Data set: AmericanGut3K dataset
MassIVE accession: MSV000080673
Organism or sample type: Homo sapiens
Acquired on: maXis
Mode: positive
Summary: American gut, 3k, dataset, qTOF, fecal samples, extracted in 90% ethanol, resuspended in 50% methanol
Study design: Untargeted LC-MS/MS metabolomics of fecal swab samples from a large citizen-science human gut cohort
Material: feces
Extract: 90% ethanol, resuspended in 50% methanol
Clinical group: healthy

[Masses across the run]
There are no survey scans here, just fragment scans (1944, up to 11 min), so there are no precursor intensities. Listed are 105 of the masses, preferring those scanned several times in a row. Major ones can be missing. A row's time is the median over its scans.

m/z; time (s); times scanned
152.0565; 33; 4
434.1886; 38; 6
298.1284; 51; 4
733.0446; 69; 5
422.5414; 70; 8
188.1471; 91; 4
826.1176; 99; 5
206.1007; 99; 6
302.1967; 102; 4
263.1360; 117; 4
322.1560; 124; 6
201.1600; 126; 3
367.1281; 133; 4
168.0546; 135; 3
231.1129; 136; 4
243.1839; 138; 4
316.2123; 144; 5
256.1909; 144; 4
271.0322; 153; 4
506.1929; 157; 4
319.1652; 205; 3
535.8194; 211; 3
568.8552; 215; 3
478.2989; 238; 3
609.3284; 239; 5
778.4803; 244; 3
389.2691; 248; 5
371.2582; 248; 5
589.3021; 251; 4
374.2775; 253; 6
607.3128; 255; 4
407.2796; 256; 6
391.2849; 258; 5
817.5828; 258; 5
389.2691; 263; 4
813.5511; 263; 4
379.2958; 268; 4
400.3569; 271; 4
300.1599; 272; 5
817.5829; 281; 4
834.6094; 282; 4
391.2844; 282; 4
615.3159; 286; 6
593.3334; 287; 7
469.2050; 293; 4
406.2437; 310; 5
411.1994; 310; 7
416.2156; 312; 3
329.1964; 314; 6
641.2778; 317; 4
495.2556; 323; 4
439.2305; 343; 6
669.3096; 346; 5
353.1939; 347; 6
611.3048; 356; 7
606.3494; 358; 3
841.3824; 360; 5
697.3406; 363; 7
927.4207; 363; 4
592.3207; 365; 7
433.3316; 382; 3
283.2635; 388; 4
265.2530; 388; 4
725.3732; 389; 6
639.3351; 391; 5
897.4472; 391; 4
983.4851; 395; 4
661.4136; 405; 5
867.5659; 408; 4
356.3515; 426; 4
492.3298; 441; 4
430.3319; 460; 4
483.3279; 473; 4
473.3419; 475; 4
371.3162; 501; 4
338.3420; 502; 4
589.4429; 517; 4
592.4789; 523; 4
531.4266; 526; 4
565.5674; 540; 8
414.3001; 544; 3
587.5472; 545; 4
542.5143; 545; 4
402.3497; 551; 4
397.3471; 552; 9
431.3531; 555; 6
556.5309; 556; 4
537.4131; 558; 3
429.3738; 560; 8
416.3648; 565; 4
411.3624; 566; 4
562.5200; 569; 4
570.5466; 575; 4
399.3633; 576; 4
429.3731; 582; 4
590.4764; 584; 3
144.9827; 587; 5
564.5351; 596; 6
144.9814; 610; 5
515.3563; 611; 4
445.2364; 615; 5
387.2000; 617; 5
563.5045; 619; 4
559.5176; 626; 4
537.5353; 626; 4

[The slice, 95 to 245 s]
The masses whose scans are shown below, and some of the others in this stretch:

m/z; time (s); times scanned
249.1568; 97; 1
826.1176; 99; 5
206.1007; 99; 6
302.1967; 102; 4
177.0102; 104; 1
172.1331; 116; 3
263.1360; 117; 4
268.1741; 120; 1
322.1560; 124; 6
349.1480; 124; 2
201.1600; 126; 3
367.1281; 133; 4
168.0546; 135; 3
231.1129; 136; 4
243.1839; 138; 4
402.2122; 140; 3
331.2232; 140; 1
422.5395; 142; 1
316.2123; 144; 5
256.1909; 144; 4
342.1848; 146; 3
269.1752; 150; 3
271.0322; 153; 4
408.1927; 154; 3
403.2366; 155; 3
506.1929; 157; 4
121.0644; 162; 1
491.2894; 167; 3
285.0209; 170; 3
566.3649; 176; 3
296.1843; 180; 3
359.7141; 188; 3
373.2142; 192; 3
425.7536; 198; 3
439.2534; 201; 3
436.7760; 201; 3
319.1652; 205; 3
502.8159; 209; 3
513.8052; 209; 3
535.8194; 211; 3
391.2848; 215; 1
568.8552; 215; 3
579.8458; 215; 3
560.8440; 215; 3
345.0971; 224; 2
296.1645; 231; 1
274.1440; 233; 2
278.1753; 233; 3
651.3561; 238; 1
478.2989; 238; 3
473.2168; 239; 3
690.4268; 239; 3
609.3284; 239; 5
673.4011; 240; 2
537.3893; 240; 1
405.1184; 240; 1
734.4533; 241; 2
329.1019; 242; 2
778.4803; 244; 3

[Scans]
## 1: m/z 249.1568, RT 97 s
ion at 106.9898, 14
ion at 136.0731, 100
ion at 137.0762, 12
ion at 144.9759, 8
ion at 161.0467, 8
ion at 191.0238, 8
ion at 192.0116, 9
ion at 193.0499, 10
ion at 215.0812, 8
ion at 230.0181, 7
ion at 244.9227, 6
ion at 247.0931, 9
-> Tentative composition C12H22N2NaO2+. This ion alone may not settle the call. Estimated probability 0.51.
Annotated peaks: 136.0731 C6H11NNaO+

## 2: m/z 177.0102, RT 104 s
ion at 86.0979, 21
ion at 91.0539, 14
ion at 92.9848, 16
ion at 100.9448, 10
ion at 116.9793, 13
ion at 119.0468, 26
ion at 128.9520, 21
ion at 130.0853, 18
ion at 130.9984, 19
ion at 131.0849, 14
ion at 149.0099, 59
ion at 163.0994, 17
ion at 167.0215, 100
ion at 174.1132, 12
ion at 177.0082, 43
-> No confident formula. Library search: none.

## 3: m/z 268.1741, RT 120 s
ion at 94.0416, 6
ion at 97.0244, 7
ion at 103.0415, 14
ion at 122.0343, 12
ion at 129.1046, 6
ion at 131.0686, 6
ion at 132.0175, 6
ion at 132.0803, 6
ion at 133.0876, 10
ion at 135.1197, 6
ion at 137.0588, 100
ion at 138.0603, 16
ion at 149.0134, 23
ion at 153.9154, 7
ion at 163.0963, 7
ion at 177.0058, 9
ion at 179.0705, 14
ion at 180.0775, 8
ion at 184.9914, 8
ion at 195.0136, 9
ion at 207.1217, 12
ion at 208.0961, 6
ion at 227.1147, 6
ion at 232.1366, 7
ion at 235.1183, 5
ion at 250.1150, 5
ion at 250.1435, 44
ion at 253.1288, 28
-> No confident formula. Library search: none.

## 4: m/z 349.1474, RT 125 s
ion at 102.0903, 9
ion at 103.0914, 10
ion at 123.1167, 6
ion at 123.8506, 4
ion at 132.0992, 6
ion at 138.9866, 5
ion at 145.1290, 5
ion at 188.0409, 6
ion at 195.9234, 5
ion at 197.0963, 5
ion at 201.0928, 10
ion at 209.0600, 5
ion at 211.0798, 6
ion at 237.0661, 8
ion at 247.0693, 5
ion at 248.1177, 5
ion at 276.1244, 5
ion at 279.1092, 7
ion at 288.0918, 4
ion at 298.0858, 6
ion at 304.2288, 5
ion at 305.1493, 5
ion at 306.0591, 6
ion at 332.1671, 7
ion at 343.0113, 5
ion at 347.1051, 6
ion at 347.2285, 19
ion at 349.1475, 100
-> Small ions: 123.1167 C9H15+. No confident formula. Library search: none.

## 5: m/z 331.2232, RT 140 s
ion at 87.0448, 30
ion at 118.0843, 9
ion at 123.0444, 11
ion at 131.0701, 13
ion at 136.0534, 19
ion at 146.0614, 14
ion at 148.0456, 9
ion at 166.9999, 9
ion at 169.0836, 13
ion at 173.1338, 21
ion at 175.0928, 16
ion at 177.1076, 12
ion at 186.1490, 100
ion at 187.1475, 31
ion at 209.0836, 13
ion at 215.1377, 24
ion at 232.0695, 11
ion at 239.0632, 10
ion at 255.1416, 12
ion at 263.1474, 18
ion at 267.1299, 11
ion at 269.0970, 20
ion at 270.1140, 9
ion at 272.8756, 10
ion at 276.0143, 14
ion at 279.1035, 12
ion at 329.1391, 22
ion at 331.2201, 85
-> Small ions: 123.0444 C7H7O2+, 87.0448 C4H7O2+. Formula candidates: C16H31N2O5+ 0.09. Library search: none.

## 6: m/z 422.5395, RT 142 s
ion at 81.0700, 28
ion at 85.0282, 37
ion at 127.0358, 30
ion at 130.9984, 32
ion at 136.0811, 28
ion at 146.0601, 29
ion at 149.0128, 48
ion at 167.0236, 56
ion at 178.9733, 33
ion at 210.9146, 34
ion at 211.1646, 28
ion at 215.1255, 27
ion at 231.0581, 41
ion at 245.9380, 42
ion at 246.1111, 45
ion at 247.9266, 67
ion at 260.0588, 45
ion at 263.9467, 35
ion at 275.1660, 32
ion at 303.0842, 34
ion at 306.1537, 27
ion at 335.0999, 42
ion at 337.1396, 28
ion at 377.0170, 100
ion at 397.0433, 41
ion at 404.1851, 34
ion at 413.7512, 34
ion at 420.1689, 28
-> Small ions: 85.0282 C4H5O2+, 81.0700 C6H9+. No confident formula. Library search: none.

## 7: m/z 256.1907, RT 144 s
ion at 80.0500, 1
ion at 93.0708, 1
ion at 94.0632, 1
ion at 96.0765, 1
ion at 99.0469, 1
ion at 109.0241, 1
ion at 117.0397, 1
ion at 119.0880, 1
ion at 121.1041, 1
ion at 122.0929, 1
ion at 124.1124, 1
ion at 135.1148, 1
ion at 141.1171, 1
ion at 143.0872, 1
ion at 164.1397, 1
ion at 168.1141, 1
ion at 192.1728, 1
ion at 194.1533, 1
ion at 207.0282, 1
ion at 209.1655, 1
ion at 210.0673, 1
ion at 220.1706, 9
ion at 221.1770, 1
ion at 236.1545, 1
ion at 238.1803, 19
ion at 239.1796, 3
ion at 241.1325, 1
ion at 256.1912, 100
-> Tentative composition C14H26NO3+. This spectrum alone may not be enough to confirm it. Estimated probability 0.66.
Annotated peaks: 256.1912 C14H26NO3+ (precursor); 238.1803 C14H24NO2+; 220.1706 C14H22NO+; 124.1124 C8H14N+

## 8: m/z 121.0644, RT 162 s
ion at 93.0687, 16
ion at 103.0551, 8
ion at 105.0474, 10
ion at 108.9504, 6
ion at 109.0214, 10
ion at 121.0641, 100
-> Tentative composition C8H9O+.

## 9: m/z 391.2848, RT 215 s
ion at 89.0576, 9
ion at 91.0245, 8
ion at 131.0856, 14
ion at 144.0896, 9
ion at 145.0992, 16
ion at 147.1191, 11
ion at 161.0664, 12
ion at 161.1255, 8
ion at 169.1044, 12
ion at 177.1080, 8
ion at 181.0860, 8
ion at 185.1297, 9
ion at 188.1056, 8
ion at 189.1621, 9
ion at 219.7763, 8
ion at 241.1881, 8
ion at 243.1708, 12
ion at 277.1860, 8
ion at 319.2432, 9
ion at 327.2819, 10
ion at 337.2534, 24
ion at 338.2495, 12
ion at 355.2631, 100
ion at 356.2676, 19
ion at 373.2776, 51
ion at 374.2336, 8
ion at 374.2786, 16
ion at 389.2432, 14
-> Ion formula C24H39O4+; adduct and structure open.

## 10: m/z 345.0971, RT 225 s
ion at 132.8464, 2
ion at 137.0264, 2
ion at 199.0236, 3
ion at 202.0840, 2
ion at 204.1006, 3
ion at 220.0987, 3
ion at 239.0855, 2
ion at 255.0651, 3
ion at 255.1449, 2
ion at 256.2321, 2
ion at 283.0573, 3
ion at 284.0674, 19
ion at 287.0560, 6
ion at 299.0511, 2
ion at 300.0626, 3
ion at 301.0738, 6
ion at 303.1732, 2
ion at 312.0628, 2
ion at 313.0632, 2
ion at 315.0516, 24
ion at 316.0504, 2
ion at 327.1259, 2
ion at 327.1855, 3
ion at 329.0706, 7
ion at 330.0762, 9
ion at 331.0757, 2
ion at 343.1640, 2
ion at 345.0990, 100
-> Ion formula C18H17O7+; adduct and structure open. Estimated probability 1.00. Class: Flavonoids.
Structure candidates for C18H16O7 [M+H]+, most likely first: Cirsilineol, COc1cc(-c2cc(=O)c3c(O)c(OC)c(OC)cc3o2)ccc1O (0.10); Eupatorin, COc1ccc(-c2cc(=O)c3c(O)c(OC)c(OC)cc3o2)cc1O (0.04); not listed (0.86)
Annotated peaks: 345.0990 C18H17O7+ (precursor); 315.0516 C16H11O7+; 300.0626 C16H12O6+•; 287.0560 C15H11O6+; 284.0674 C16H12O5+•; 255.0651 C15H11O4+; 199.0236 C8H7O6+

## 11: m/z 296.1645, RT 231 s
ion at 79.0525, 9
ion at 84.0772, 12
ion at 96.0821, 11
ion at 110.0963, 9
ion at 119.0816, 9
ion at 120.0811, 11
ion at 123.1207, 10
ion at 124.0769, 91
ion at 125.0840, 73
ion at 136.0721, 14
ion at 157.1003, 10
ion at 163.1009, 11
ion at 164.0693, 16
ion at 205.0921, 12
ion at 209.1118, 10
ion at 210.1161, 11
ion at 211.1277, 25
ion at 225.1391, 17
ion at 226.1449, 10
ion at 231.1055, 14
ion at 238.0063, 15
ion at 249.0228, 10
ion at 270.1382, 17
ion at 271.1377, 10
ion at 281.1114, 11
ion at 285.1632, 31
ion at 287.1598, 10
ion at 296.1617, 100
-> Small ions: 120.0811 C8H10N+, 119.0816 C4H11N2O2+, 110.0963 C7H12N+. No confident formula. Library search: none.

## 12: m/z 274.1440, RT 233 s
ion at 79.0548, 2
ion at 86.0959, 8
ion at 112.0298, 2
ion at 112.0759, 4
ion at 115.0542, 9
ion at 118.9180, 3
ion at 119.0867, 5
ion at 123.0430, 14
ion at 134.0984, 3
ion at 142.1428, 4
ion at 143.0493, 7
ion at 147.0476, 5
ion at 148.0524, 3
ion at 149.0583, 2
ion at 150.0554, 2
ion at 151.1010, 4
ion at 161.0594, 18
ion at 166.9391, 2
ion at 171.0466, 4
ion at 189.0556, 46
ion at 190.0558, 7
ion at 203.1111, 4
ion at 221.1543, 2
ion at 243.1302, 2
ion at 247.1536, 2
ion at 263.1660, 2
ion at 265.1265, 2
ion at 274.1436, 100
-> Likely formula C16H19NO3 ([M+H]+, ion C16H20NO3+). A better scan would help confirm this. Estimated probability 0.75.
Structure candidates for C16H19NO3 [M+H]+, most likely first: O=C(C=CC=Cc1ccc(O)c(O)c1)N1CCCCC1 (0.13); not listed (0.87)
Annotated peaks: 274.1436 C16H20NO3+ (precursor); 189.0556 C11H9O3+; 161.0594 C10H9O2+; 150.0554 C8H8NO2+; 143.0493 C10H7O+; 115.0542 C9H7+; 112.0759 C6H10NO+; 86.0959 C5H12N+; 79.0548 C6H7+

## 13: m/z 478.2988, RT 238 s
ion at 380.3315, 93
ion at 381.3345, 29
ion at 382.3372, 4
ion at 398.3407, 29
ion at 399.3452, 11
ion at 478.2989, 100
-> Tentative composition C27H44NO4S+. Estimated probability 0.63. Class: Steroids and steroid derivatives.
Annotated peaks: 478.2989 C27H44NO4S+ (precursor); 398.3407 C27H44NO+; 380.3315 C27H42N+

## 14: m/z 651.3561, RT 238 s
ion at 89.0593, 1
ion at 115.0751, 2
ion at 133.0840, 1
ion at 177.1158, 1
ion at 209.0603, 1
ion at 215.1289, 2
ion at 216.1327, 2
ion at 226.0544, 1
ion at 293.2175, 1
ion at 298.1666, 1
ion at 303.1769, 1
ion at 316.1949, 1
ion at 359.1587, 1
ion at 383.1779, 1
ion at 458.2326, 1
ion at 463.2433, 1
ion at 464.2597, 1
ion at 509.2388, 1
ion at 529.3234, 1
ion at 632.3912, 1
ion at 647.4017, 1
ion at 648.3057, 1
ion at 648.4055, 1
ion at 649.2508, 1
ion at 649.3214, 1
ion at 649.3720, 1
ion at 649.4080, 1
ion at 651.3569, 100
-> Tentative composition C29H56NaO14+. This ion alone may not settle the call.

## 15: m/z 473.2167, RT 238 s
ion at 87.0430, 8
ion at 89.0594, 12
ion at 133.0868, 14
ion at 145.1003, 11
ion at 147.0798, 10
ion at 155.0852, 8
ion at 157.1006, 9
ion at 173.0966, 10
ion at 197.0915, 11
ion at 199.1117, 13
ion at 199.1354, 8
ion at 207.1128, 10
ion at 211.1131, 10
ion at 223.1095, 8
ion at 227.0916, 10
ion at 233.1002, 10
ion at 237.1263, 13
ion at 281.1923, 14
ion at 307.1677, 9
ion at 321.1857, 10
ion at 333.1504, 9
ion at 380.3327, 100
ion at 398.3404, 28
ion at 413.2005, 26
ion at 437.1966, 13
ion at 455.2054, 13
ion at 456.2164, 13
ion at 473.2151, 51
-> Tentative composition C26H33O8+. A better scan would help confirm this.

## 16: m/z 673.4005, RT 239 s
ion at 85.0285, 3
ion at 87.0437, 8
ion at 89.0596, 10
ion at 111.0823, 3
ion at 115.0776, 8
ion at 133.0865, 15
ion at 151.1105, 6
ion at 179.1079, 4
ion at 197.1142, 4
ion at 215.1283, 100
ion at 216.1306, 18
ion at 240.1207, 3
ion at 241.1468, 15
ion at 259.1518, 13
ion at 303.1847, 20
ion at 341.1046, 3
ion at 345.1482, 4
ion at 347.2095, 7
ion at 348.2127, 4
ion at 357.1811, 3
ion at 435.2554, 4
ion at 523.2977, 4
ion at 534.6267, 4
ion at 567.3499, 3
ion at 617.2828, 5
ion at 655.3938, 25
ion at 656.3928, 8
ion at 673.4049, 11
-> Tentative composition C31H61O15+. A better scan would help confirm this. Estimated probability 0.81.
Structure candidates for C31H60O15 [M+H]+, most likely first: C#CCOCCOCCOCCOCCOCCOCCOCCOCCOCCOCCOCCOCCOCCOCCO (0.10); not listed (0.90)
Annotated peaks: 673.4049 C31H61O15+ (precursor); 345.1482 C23H21O3+; 215.1283 C11H19O4+; 133.0865 C6H13O3+; 89.0596 C4H9O2+; 87.0437 C4H7O2+

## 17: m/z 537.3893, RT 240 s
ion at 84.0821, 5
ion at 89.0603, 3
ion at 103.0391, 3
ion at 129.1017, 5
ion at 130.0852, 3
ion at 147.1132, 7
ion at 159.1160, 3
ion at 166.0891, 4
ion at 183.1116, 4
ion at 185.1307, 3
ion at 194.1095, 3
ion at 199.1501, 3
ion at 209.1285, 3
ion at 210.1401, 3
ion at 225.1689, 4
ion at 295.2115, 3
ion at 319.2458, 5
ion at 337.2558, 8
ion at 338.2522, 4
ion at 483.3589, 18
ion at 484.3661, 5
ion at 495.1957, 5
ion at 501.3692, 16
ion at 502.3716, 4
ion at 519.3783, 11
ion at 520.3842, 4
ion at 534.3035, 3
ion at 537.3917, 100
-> Ion formula C30H53N2O6+; adduct and structure open. A better scan would help confirm this.

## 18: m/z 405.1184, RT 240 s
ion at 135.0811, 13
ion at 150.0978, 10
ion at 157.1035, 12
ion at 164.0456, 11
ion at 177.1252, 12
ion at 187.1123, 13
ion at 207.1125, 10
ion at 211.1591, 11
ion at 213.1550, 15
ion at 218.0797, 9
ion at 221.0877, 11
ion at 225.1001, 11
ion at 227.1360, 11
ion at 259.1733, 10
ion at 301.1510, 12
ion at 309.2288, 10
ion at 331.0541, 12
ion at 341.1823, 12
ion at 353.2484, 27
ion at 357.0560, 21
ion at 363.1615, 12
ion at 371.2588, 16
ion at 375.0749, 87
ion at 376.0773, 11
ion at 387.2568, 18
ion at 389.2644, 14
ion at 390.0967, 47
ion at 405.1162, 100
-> Tentative composition C20H21O9+. Much of the strong signal is not assigned to this ion.

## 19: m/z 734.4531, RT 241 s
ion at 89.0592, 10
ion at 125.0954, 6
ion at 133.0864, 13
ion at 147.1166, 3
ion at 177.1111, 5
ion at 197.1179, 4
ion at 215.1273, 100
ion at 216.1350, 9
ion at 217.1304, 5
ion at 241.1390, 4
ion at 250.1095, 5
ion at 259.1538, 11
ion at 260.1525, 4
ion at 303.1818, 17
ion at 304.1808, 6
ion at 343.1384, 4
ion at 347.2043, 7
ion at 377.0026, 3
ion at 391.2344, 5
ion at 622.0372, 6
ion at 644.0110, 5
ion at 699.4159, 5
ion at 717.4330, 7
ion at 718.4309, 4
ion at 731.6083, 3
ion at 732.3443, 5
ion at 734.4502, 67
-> Likely formula C33H64O16 ([M+NH4]+, ion C33H68NO16+). Estimated probability 0.82.
Annotated peaks: 734.4502 C33H68NO16+ (precursor); 699.4159 C33H63O15+; 391.2344 C19H35O8+; 343.1384 C16H23O8+; 303.1818 C15H27O6+; 259.1538 C13H23O5+; 215.1273 C11H19O4+; 197.1179 C11H17O3+; 133.0864 C6H13O3+; 125.0954 C8H13O+; 89.0592 C4H9O2+

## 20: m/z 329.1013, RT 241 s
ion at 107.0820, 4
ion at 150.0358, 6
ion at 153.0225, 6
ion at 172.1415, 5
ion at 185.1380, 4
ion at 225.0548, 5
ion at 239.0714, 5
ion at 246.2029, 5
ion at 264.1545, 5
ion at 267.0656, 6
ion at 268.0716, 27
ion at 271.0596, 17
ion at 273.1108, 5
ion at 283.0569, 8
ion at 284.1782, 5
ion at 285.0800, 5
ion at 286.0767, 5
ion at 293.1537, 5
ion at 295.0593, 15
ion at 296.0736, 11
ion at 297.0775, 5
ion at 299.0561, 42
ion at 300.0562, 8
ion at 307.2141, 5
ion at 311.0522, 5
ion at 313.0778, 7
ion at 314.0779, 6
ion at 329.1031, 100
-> Likely formula C18H16O6 ([M+H]+, ion C18H17O6+).

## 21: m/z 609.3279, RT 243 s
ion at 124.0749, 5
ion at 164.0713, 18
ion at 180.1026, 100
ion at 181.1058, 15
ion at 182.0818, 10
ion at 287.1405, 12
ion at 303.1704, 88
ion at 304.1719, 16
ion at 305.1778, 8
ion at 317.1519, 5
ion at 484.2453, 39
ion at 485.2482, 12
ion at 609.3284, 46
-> Likely formula C33H44N4O7 ([M+H]+, ion C33H45N4O7+). Estimated probability 0.84. Class: Tetrapyrroles and derivatives.
Annotated peaks: 609.3284 C33H45N4O7+ (precursor); 484.2453 C26H34N3O6+; 303.1704 C17H23N2O3+; 287.1405 C16H19N2O3+; 182.0818 C9H12NO3+; 180.1026 C10H14NO2+; 164.0713 C9H10NO2+; 124.0749 C7H10NO+

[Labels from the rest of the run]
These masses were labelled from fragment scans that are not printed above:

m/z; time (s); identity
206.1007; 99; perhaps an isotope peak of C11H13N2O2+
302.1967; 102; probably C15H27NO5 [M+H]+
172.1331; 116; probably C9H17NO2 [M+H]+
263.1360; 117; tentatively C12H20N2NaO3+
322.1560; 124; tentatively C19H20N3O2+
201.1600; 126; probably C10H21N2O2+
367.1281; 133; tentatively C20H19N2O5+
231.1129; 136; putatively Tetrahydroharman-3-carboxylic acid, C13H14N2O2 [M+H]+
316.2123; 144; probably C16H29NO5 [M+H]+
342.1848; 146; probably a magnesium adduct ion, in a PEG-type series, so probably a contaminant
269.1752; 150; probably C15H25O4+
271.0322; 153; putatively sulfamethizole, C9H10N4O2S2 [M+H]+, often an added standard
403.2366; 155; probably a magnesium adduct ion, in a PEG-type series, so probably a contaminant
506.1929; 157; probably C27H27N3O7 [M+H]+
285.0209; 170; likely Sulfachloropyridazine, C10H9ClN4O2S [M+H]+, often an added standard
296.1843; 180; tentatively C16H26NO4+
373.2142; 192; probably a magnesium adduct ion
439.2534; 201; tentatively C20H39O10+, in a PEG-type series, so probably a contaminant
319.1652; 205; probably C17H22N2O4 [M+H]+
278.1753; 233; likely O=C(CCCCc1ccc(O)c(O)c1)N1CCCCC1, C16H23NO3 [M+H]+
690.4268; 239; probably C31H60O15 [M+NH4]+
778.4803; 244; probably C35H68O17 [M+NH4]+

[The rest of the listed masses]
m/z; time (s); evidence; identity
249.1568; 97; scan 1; tentatively C12H22N2NaO2+
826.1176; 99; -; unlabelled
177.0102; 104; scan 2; unlabelled
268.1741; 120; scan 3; unlabelled
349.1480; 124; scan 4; unlabelled
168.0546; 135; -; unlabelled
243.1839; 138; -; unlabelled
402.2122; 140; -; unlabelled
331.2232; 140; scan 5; unlabelled
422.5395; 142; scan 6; unlabelled
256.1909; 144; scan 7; tentatively C14H26NO3+
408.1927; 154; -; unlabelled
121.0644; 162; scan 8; tentatively C8H9O+
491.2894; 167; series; likely a PEG-type polymer or detergent, one of a series 44.026 Da apart in neutral mass
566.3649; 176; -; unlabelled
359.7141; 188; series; likely a PEG-type polymer or detergent, one of a series 44.026 Da apart in neutral mass
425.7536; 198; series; likely a PEG-type polymer or detergent, one of a series 44.026 Da apart in neutral mass
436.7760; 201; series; likely a PEG-type polymer or detergent, one of a series 44.026 Da apart in neutral mass
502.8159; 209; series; likely a PEG-type polymer or detergent, one of a series 44.026 Da apart in neutral mass
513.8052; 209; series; likely a PEG-type polymer or detergent, one of a series 44.026 Da apart in neutral mass
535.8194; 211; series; likely a PEG-type polymer or detergent, one of a series 44.026 Da apart in neutral mass
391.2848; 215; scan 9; probably C24H39O4+
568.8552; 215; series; likely a PEG-type polymer or detergent, one of a series 44.026 Da apart in neutral mass
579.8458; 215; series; likely a PEG-type polymer or detergent, one of a series 44.026 Da apart in neutral mass
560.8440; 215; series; likely a PEG-type polymer or detergent, one of a series 44.026 Da apart in neutral mass
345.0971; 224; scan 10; C18H17O7+
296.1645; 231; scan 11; unlabelled
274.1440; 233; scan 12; probably C16H19NO3 [M+H]+
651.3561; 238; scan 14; tentatively C29H56NaO14+
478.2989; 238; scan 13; tentatively C27H44NO4S+
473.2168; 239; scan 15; tentatively C26H33O8+
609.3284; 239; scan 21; probably C33H44N4O7 [M+H]+
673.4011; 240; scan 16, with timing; probably [M+H]+ of the molecule that gives 690.4268 (C31H60O15)
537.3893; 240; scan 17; probably C30H53N2O6+
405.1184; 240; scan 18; tentatively C20H21O9+ (the spectrum may be mixed)
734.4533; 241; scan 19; probably C33H64O16 [M+NH4]+
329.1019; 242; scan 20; probably C18H16O6 [M+H]+

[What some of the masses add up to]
- At 239 s, 2 masses probably come from one molecule, C31H60O15: 690.4268 [M+NH4]+ and 673.4011 [M+H]+.